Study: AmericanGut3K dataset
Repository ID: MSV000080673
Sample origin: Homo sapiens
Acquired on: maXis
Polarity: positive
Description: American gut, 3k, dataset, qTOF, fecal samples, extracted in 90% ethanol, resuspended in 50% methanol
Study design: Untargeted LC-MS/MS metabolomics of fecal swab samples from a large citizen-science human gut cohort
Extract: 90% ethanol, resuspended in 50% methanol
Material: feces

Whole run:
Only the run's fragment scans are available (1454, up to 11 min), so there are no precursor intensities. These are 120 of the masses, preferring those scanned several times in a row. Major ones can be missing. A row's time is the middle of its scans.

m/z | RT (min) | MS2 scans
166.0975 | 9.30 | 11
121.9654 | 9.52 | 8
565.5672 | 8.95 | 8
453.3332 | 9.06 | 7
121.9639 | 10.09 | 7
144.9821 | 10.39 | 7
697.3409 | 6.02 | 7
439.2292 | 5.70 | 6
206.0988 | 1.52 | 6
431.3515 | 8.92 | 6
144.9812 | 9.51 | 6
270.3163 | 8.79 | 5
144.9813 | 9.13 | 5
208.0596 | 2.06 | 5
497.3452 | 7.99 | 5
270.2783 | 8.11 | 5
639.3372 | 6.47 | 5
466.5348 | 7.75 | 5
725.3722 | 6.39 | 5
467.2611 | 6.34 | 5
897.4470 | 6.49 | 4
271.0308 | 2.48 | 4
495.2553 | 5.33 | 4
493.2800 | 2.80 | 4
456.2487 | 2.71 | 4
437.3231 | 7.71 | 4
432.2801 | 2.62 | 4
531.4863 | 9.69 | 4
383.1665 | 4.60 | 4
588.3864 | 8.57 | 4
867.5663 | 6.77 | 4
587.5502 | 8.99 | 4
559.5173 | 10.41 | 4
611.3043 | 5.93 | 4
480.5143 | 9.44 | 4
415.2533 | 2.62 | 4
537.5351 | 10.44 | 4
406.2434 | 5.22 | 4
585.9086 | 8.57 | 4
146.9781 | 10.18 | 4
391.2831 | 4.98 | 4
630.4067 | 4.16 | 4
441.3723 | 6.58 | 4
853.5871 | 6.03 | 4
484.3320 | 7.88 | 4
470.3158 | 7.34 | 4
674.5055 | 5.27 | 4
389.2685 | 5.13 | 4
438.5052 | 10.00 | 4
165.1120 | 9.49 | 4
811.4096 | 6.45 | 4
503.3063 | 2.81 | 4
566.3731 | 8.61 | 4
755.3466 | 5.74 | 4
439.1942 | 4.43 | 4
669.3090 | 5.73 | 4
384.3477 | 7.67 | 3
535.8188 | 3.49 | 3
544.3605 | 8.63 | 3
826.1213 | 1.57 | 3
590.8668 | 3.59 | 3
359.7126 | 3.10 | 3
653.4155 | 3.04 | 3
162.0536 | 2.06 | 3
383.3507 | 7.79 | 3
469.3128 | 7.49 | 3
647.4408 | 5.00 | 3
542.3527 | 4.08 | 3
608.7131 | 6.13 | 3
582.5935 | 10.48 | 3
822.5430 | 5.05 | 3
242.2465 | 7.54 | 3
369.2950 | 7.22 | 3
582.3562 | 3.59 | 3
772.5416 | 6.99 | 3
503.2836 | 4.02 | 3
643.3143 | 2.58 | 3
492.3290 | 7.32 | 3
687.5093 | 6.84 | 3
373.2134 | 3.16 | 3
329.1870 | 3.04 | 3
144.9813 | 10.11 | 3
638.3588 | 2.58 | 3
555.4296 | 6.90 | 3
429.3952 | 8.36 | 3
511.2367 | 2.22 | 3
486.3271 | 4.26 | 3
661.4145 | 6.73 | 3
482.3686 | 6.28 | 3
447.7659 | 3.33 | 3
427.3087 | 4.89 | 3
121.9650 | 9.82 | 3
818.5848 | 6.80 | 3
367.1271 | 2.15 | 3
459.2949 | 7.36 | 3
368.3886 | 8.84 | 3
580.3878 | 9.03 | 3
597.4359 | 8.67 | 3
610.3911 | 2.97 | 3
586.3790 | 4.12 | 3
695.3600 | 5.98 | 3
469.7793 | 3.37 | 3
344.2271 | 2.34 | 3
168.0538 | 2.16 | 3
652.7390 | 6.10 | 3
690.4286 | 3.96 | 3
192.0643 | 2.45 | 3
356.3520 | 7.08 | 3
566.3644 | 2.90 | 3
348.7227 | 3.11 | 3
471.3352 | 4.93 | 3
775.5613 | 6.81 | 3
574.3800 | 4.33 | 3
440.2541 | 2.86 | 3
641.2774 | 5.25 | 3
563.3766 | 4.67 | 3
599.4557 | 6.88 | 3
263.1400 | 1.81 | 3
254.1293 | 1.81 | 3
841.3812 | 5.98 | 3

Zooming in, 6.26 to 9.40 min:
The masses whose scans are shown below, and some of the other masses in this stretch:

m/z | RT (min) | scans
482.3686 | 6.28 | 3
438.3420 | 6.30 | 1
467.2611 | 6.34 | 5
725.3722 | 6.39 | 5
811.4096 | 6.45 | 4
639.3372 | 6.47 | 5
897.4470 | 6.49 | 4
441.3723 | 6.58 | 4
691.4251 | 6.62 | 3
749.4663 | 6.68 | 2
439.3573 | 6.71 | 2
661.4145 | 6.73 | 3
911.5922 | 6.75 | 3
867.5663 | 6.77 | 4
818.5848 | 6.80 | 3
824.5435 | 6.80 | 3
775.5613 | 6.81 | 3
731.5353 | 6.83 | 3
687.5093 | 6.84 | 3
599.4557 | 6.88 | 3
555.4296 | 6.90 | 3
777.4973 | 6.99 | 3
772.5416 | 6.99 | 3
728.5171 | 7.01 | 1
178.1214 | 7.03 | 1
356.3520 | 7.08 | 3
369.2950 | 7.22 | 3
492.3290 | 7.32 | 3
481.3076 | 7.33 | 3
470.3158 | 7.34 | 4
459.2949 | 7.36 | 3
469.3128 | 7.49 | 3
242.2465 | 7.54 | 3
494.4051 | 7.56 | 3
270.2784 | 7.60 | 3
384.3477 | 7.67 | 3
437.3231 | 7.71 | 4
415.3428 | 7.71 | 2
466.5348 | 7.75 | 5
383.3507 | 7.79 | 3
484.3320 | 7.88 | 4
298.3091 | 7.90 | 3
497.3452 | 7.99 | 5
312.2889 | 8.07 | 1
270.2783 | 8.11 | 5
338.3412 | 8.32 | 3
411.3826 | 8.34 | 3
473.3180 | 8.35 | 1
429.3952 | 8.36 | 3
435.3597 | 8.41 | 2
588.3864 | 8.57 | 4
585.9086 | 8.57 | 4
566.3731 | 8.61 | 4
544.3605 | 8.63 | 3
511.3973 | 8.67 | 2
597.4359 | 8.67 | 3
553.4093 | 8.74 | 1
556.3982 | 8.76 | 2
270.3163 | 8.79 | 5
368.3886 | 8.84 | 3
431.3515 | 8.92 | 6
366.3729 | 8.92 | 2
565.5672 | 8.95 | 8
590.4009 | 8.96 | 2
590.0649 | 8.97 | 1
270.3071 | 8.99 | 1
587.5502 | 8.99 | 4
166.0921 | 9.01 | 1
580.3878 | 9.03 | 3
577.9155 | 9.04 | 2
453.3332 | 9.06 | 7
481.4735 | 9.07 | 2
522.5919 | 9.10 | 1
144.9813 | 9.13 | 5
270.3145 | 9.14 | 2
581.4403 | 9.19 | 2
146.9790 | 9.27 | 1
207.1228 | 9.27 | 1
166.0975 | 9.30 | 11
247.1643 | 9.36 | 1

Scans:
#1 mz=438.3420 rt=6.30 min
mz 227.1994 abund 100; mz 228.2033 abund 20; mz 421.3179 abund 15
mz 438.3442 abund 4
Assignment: Likely CCCCCCCCCCCC(=O)OCCOCCOCCOCCOCCO or a close isomer (C22H44O7, [M+NH4]+). Estimated probability 0.75. Likely class: Fatty Acyls.
Peak formulas, by exact mass: 438.3442 precursor | 227.1994 C14H27O2+

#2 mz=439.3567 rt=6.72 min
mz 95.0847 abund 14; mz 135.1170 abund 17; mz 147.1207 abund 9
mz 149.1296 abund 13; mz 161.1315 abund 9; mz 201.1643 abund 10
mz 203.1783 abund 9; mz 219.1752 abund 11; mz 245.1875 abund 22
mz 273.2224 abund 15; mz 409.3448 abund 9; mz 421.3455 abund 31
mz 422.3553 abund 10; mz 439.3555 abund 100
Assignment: The ion is C30H47O2+. Estimated probability 1.00.
Peak formulas, by exact mass: 439.3555 precursor | 422.3553 C30H46O+• | 421.3455 C30H45O+ (H2O lost) | 409.3448 C29H45O+ (CH2O lost) | 273.2224 C19H29O+ | 219.1752 C15H23O+ | 203.1783 C15H23+ | 201.1643 C15H21+ | 161.1315 C12H17+ | 135.1170 C10H15+ | 95.0847 C7H11+

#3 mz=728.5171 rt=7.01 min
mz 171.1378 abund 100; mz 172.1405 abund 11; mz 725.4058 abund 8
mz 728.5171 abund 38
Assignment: C36H74NO13+; most likely C36H70O13 as [M+NH4]+. No structure assigned. Estimated probability 0.95.
Possible structures for C36H70O13 [M+NH4]+ (probability): CCCCCCCC(=O)OCCOCCOCCOCCOCCOCCOCCOCCOCCOCCOC(=O)CCCCCCC 0.45 | CCCCCCCC(=O)OCCOCCOCCOCCOCCOCCOCCOCCOCCOCCOC(=O)C(CC)CCCC 0.15 | CCCCC(CC)C(=O)OCCOCCOCCOCCOCCOCCOCCOCCOCCOCCOC(=O)C(CC)CCCC 0.04 | none of these 0.36
Peak formulas, by exact mass: 728.5171 precursor | 171.1378 C10H19O2+

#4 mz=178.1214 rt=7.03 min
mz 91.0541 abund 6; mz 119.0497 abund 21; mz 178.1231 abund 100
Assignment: The ion is C11H16NO+. Estimated probability 1.00.
Peak formulas, by exact mass: 178.1231 precursor | 119.0497 C8H7O+ (C3H9N lost) | 91.0541 C7H7+ (C4H9NO lost)

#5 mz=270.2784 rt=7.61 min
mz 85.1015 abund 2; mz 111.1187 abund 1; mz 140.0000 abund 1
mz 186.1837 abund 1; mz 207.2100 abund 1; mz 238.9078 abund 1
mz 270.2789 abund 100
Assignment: The ion is C17H36NO+. Estimated probability 0.93.
Possible structures for C17H35NO [M+H]+ (probability): Capsi-amide, CC(=O)NCCCCCCCCCCCCC(C)C 0.11 | N-(2-methyltetradecan-3-yl)acetamide, CCCCCCCCCCCC(NC(C)=O)C(C)C 0.04 | CCN(CCCC(C)(C)C1COC1)CCC(C)(C)C 0.03 | none of these 0.82
Peak formulas, by exact mass: 270.2789 precursor | 207.2100 C15H27+ | 186.1837 C11H24NO+ (C6H12 lost) | 85.1015 C6H13+

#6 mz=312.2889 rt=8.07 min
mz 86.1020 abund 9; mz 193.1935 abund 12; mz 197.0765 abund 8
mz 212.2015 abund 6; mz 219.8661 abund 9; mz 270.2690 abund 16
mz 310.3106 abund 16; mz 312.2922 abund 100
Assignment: C19H38NO2+; most likely C19H37NO2 as [M+H]+. No structure assigned.

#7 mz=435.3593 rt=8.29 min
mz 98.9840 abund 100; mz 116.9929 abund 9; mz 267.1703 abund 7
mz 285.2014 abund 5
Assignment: [M+H]+ of C24H51O4P; best candidate, uncertain: Tris(2-ethylhexyl)phosphate, CCCCC(CC)COP(=O)(OCC(CC)CCCC)OCC(CC)CCCC. Estimated probability 0.53. Likely class: Organic phosphoric acids and derivatives. A better scan would help confirm this.
Possible structures for C24H51O4P [M+H]+ (probability): Tris(2-ethylhexyl)phosphate, CCCCC(CC)COP(=O)(OCC(CC)CCCC)OCC(CC)CCCC 0.53 | didodecyl hydrogen phosphate, CCCCCCCCCCCCOP(=O)(O)OCCCCCCCCCCCC 0.05 | none of these 0.42
Peak formulas, by exact mass: 267.1703 C12H28O4P+ | 98.9840 H4O4P+

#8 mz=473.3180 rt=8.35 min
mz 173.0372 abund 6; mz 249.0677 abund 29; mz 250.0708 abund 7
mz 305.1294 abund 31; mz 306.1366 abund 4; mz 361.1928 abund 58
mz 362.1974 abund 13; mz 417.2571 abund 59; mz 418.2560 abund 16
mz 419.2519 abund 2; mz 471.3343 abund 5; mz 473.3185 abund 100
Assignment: Comes out with scan 7, and the two masses fit one molecule, C24H51O4P, as [M+H]+ there and [M+K]+ here. From this scan alone: C29H46O3P+; most likely C29H45O3P as [M+H]+. No structure assigned. Estimated probability 0.92. Likely class: Benzene and substituted derivatives.
Possible structures for C29H45O3P [M+H]+ (probability): CC(C)(C)c1ccc(OP(C)(=O)Oc2ccc(C(C)(C)C)cc2C(C)(C)C)c(C(C)(C)C)c1 0.25 | bis(2,4-ditert-butylphenyl) methyl phosphite, COP(Oc1ccc(C(C)(C)C)cc1C(C)(C)C)Oc1ccc(C(C)(C)C)cc1C(C)(C)C 0.14 | Cc1cc(C(C)(C)C)c(OP(O)Oc2ccc(C(C)(C)C)cc2C(C)(C)C)c(C(C)(C)C)c1 0.11 | none of these 0.50
Peak formulas, by exact mass: 473.3185 precursor | 417.2571 C25H38O3P+ (C4H8 lost) | 361.1928 C21H30O3P+ | 305.1294 C17H22O3P+ | 249.0677 C13H14O3P+

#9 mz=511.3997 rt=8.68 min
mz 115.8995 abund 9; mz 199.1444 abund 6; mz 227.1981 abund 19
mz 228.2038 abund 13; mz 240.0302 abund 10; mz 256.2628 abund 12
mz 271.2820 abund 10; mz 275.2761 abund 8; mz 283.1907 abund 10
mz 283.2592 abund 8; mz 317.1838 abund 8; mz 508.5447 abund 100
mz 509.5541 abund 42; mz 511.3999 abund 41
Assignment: Best ion formula, uncertain: C28H56NaO6+. A better scan would help confirm this. Much of the strong signal is not assigned to this ion.

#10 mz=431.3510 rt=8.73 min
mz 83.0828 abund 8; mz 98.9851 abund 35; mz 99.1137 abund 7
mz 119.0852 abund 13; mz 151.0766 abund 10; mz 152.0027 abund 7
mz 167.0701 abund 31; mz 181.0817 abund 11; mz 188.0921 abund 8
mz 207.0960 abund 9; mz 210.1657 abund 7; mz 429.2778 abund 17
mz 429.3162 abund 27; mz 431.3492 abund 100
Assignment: Best ion formula, uncertain: C28H47O3+.

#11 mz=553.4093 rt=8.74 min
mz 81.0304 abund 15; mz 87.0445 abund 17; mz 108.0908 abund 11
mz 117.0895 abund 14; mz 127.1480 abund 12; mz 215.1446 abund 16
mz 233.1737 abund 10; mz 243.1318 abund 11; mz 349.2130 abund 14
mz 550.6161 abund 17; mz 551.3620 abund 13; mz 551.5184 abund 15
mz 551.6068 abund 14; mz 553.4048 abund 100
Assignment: Best ion formula, uncertain: C30H58NaO7+. This ion alone may not settle the call.

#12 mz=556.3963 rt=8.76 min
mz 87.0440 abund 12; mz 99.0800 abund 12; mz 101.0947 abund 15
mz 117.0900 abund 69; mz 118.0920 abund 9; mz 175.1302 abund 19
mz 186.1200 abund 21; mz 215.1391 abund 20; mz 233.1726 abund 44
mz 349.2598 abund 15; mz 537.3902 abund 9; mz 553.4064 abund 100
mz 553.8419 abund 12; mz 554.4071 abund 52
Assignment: By mass alone: 87.0440 C4H7O2+. Formula: undetermined. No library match.

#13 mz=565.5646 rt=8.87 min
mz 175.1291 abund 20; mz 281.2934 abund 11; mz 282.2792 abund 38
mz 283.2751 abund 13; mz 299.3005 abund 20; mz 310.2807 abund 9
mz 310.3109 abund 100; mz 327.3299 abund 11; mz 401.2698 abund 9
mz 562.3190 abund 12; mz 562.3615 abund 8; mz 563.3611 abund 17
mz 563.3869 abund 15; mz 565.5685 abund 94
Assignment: Best ion formula, uncertain: C36H73N2O2+. Estimated probability 0.58.
Possible structures for C36H72N2O2 [M+H]+ (probability): N-[2-(hexadecanoylamino)ethyl]octadecanamide, CCCCCCCCCCCCCCCCCC(=O)NCCNC(=O)CCCCCCCCCCCCCCC 0.37 | N-[4-(hexadecanoylamino)butyl]hexadecanamide, CCCCCCCCCCCCCCCC(=O)NCCCCNC(=O)CCCCCCCCCCCCCCC 0.09 | none of these 0.54
Peak formulas, by exact mass: 565.5685 precursor | 310.3109 C20H40NO+ | 283.2751 C17H35N2O+ | 282.2792 C18H36NO+ | 281.2934 C18H37N2+

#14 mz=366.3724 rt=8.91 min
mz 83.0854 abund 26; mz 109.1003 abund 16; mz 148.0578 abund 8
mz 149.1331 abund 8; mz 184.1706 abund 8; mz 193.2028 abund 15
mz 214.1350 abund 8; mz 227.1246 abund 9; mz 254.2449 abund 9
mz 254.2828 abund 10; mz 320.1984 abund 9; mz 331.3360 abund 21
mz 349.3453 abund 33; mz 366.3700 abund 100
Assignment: Probably FA 24:1 amide, C24H47NO, as [M+H]+. Estimated probability 0.82.
Peak formulas, by exact mass: 366.3700 precursor | 349.3453 C24H45O+ (NH3 lost) | 331.3360 C24H43+ (H2O + NH3 lost) | 254.2828 C17H36N+ | 149.1331 C11H17+ | 109.1003 C8H13+ | 83.0854 C6H11+

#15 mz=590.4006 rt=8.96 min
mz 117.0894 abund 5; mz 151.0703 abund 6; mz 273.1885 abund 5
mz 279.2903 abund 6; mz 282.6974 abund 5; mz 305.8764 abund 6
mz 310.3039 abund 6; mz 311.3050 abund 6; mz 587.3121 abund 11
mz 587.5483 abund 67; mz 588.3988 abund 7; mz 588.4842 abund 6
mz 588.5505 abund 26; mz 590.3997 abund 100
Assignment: Best ion formula, uncertain: C32H57NNaO7+. This ion alone may not settle the call.

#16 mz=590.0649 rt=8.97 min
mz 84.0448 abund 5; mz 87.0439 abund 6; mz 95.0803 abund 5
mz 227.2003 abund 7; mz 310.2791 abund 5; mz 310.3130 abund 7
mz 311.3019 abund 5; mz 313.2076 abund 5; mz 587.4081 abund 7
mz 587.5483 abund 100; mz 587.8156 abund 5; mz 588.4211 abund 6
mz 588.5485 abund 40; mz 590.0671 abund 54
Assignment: Likely inorganic or metal-containing ion. A better scan would help confirm this. Estimated probability 0.76.

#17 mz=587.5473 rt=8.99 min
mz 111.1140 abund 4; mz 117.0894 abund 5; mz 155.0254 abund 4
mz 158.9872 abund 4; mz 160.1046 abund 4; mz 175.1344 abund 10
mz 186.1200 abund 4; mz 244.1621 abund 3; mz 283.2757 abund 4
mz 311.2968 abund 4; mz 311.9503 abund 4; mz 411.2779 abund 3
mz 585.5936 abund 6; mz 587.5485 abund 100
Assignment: Best ion formula, uncertain: C36H72N2NaO2+. This ion alone may not settle the call.

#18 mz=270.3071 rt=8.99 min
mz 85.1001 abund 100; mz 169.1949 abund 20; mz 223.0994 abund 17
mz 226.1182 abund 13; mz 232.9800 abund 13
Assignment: Formula: undetermined. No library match.

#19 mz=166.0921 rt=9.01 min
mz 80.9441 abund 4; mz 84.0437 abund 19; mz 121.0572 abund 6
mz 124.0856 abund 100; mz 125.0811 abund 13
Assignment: Formula: undetermined. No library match.

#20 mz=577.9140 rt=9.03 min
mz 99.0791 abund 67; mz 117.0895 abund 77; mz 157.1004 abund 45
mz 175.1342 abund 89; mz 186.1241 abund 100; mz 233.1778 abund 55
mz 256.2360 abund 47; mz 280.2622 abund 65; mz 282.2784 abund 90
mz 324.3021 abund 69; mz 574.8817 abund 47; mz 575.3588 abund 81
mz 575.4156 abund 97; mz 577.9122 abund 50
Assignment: By mass alone: 157.1004 C12H13+. Formula: undetermined. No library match.

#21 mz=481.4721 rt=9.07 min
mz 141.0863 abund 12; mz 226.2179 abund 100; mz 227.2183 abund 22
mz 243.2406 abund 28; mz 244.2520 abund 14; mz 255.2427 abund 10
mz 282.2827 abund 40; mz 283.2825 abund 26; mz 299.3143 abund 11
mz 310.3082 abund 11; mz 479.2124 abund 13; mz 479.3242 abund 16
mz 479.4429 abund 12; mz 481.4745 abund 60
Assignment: The ion is C30H61N2O2+. A better scan would help confirm this.

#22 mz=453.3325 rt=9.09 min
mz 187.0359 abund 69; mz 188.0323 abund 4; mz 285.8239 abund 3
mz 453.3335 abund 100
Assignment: Best ion formula, uncertain: C23H50O6P+. A better scan would help confirm this. Estimated probability 0.79.
Possible structures for C23H49O6P [M+H]+ (probability): 2,3-dihydroxypropyl icosyl hydrogen phosphate, CCCCCCCCCCCCCCCCCCCCOP(=O)(O)OCC(O)CO 0.08 | CC(C)(CCCCCO)CCCCOCCCCC(C)(C)CCCCOP(=O)(O)O 0.03 | none of these 0.89
Peak formulas, by exact mass: 453.3335 precursor | 187.0359 C4H12O6P+

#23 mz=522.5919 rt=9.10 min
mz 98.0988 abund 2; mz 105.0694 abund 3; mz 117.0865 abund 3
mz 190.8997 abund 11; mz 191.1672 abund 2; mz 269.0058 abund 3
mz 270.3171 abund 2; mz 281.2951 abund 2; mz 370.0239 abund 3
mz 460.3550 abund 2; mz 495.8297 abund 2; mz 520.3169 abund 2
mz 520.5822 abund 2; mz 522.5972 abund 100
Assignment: By mass alone: 105.0694 C8H9+. Formula: undetermined. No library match.

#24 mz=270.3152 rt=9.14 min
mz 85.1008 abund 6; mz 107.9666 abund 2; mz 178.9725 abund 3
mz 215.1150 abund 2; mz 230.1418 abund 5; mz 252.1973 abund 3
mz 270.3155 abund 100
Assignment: The ion is C18H40N+.

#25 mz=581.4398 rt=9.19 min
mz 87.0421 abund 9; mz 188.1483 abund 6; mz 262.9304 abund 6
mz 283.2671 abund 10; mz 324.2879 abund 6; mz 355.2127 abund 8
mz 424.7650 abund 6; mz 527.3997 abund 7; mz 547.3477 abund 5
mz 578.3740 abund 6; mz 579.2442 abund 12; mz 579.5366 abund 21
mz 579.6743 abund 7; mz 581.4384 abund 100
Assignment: Best ion formula, uncertain: C32H62NaO7+. A better scan would help confirm this.

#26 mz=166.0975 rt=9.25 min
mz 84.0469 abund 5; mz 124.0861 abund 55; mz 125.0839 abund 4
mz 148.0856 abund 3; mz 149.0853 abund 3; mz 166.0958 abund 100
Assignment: C8H12N3O+; most likely C8H11N3O as [M+H]+. No structure assigned. Estimated probability 0.95. Likely class: Organonitrogen compounds.
Possible structures for C8H11N3O [M+H]+ (probability): N-(4,6-dimethylpyrimidin-2-yl)acetamide, CC(=O)Nc1nc(C)cc(C)n1 0.05 | N-(2,5-dimethylpyrimidin-4-yl)acetamide, CC(=O)Nc1nc(C)ncc1C (in silico) 0.05 | none of these 0.90
Peak formulas, by exact mass: 166.0958 precursor | 148.0856 C8H10N3+ (H2O lost) | 124.0861 C6H10N3+ (C2H2O lost)

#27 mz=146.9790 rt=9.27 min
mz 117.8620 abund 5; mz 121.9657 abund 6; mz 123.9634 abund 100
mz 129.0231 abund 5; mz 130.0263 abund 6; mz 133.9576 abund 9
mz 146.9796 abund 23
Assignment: Likely inorganic or metal-containing ion. Estimated probability 0.80.

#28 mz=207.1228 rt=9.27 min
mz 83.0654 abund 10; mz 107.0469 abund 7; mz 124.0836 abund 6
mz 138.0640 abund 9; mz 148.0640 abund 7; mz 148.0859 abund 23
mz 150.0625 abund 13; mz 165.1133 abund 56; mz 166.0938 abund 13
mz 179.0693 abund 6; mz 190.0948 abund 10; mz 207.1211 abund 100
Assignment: Precursor loses NH3 to 190.0948. Formula candidates: C10H15N4O+ 0.52. Under C10H15N4O+: peaks explained: 165.1133 C8H13N4+, 148.0859 C8H10N3+. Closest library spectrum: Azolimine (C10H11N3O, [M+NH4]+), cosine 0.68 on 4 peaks; too weak to name it.

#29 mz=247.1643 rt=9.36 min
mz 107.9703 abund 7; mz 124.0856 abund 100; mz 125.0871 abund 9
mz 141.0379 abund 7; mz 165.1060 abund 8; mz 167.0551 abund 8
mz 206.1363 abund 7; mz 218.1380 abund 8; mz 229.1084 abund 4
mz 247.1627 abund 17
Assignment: Best ion formula, uncertain: C11H23N2O4+. A better scan would help confirm this.

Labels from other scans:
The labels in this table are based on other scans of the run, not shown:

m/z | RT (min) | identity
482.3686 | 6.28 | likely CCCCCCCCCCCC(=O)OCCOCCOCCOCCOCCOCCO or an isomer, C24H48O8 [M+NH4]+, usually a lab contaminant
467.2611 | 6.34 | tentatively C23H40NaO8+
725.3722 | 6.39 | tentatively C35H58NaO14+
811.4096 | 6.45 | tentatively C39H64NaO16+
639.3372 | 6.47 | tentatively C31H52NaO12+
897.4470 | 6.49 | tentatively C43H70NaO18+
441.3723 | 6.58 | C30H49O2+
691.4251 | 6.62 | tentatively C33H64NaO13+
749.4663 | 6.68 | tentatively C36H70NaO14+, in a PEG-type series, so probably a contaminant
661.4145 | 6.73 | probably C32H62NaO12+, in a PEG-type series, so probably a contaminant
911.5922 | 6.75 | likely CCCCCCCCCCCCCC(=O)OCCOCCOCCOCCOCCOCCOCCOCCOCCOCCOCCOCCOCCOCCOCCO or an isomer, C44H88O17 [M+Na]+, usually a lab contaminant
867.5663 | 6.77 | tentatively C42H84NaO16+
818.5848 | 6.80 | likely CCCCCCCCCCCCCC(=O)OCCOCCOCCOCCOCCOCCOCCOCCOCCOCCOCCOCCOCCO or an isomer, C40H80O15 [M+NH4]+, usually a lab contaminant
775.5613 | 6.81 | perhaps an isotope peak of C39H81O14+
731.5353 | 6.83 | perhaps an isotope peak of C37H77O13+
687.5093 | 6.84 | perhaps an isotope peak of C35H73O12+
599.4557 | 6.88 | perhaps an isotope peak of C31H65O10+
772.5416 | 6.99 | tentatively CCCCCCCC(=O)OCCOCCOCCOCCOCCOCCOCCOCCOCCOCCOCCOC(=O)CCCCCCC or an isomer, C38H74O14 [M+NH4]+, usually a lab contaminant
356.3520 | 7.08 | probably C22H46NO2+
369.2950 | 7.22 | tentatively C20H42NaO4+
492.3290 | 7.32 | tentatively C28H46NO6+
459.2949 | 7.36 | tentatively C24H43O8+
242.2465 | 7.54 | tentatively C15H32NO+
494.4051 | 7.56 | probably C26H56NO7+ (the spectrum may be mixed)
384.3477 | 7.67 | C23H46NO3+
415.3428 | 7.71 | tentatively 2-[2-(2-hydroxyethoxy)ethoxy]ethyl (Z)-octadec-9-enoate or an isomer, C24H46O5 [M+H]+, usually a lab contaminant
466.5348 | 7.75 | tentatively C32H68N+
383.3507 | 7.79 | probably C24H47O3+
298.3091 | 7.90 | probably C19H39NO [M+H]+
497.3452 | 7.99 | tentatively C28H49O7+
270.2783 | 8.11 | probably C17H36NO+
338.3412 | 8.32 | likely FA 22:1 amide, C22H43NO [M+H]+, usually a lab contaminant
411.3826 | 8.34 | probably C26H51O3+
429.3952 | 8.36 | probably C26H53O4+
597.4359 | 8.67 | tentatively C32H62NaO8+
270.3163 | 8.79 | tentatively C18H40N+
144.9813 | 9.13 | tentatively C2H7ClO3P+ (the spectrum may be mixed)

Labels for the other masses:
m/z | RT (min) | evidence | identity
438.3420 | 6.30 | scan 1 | likely CCCCCCCCCCCC(=O)OCCOCCOCCOCCOCCO or an isomer, C22H44O7 [M+NH4]+, usually a lab contaminant
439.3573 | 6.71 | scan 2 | C30H47O2+
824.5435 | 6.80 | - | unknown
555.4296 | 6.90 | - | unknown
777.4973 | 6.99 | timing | probably [M+Na]+ of the molecule that gives 772.5416 (C38H74O14), usually a lab contaminant
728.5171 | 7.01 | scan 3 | probably C36H70O13 [M+NH4]+
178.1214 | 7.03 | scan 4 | C11H16NO+
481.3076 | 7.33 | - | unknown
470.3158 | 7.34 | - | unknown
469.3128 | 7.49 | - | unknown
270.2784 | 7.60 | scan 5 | C17H36NO+
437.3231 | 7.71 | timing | probably [M+Na]+ of the molecule that gives 415.3428 (C24H46O5), usually a lab contaminant
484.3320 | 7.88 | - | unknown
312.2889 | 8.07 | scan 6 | probably C19H37NO2 [M+H]+
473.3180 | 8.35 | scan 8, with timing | probably C29H45O3P [M+H]+, though it may just be [M+K]+ of the molecule that gives 435.3597 (tentatively Tris(2-ethylhexyl)phosphate), usually a lab contaminant
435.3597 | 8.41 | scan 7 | tentatively Tris(2-ethylhexyl)phosphate, C24H51O4P [M+H]+, usually a lab contaminant
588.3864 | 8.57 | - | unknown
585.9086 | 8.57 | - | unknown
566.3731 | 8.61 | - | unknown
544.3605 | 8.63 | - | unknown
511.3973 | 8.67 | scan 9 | tentatively C28H56NaO6+ (the spectrum may be mixed)
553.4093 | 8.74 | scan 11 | tentatively C30H58NaO7+
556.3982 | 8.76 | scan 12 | unknown
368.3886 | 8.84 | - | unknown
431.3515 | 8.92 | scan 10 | tentatively C28H47O3+
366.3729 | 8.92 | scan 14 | likely FA 24:1 amide, C24H47NO [M+H]+, usually a lab contaminant
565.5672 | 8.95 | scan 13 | tentatively C36H73N2O2+
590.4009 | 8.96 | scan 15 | tentatively C32H57NNaO7+
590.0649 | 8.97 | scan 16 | probably an inorganic or metal-containing ion
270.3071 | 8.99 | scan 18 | unknown
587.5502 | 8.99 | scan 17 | tentatively C36H72N2NaO2+
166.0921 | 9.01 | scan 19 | unknown
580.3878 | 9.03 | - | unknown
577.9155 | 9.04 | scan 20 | unknown
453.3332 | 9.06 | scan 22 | tentatively C23H50O6P+
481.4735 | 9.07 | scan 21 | probably C30H61N2O2+
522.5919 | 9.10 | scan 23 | unknown
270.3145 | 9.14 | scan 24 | probably C18H40N+
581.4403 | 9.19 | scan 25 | tentatively C32H62NaO7+
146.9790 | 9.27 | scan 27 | probably an inorganic or metal-containing ion
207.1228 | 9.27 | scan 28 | unknown
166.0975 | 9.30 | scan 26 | probably C8H11N3O [M+H]+
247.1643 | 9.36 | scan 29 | tentatively C11H23N2O4+

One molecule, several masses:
- At 6.99 min, 2 masses probably come from one molecule, tentatively CCCCCCCC(=O)OCCOCCOCCOCCOCCOCCOCCOCCOCCOCCOCCOC(=O)CCCCCCC or an isomer (C38H74O14), usually a lab contaminant: 772.5416 [M+NH4]+ and 777.4973 [M+Na]+.
- At 7.71 min, 2 masses probably come from one molecule, tentatively 2-[2-(2-hydroxyethoxy)ethoxy]ethyl (Z)-octadec-9-enoate or an isomer (C24H46O5), usually a lab contaminant: 415.3428 [M+H]+ and 437.3231 [M+Na]+.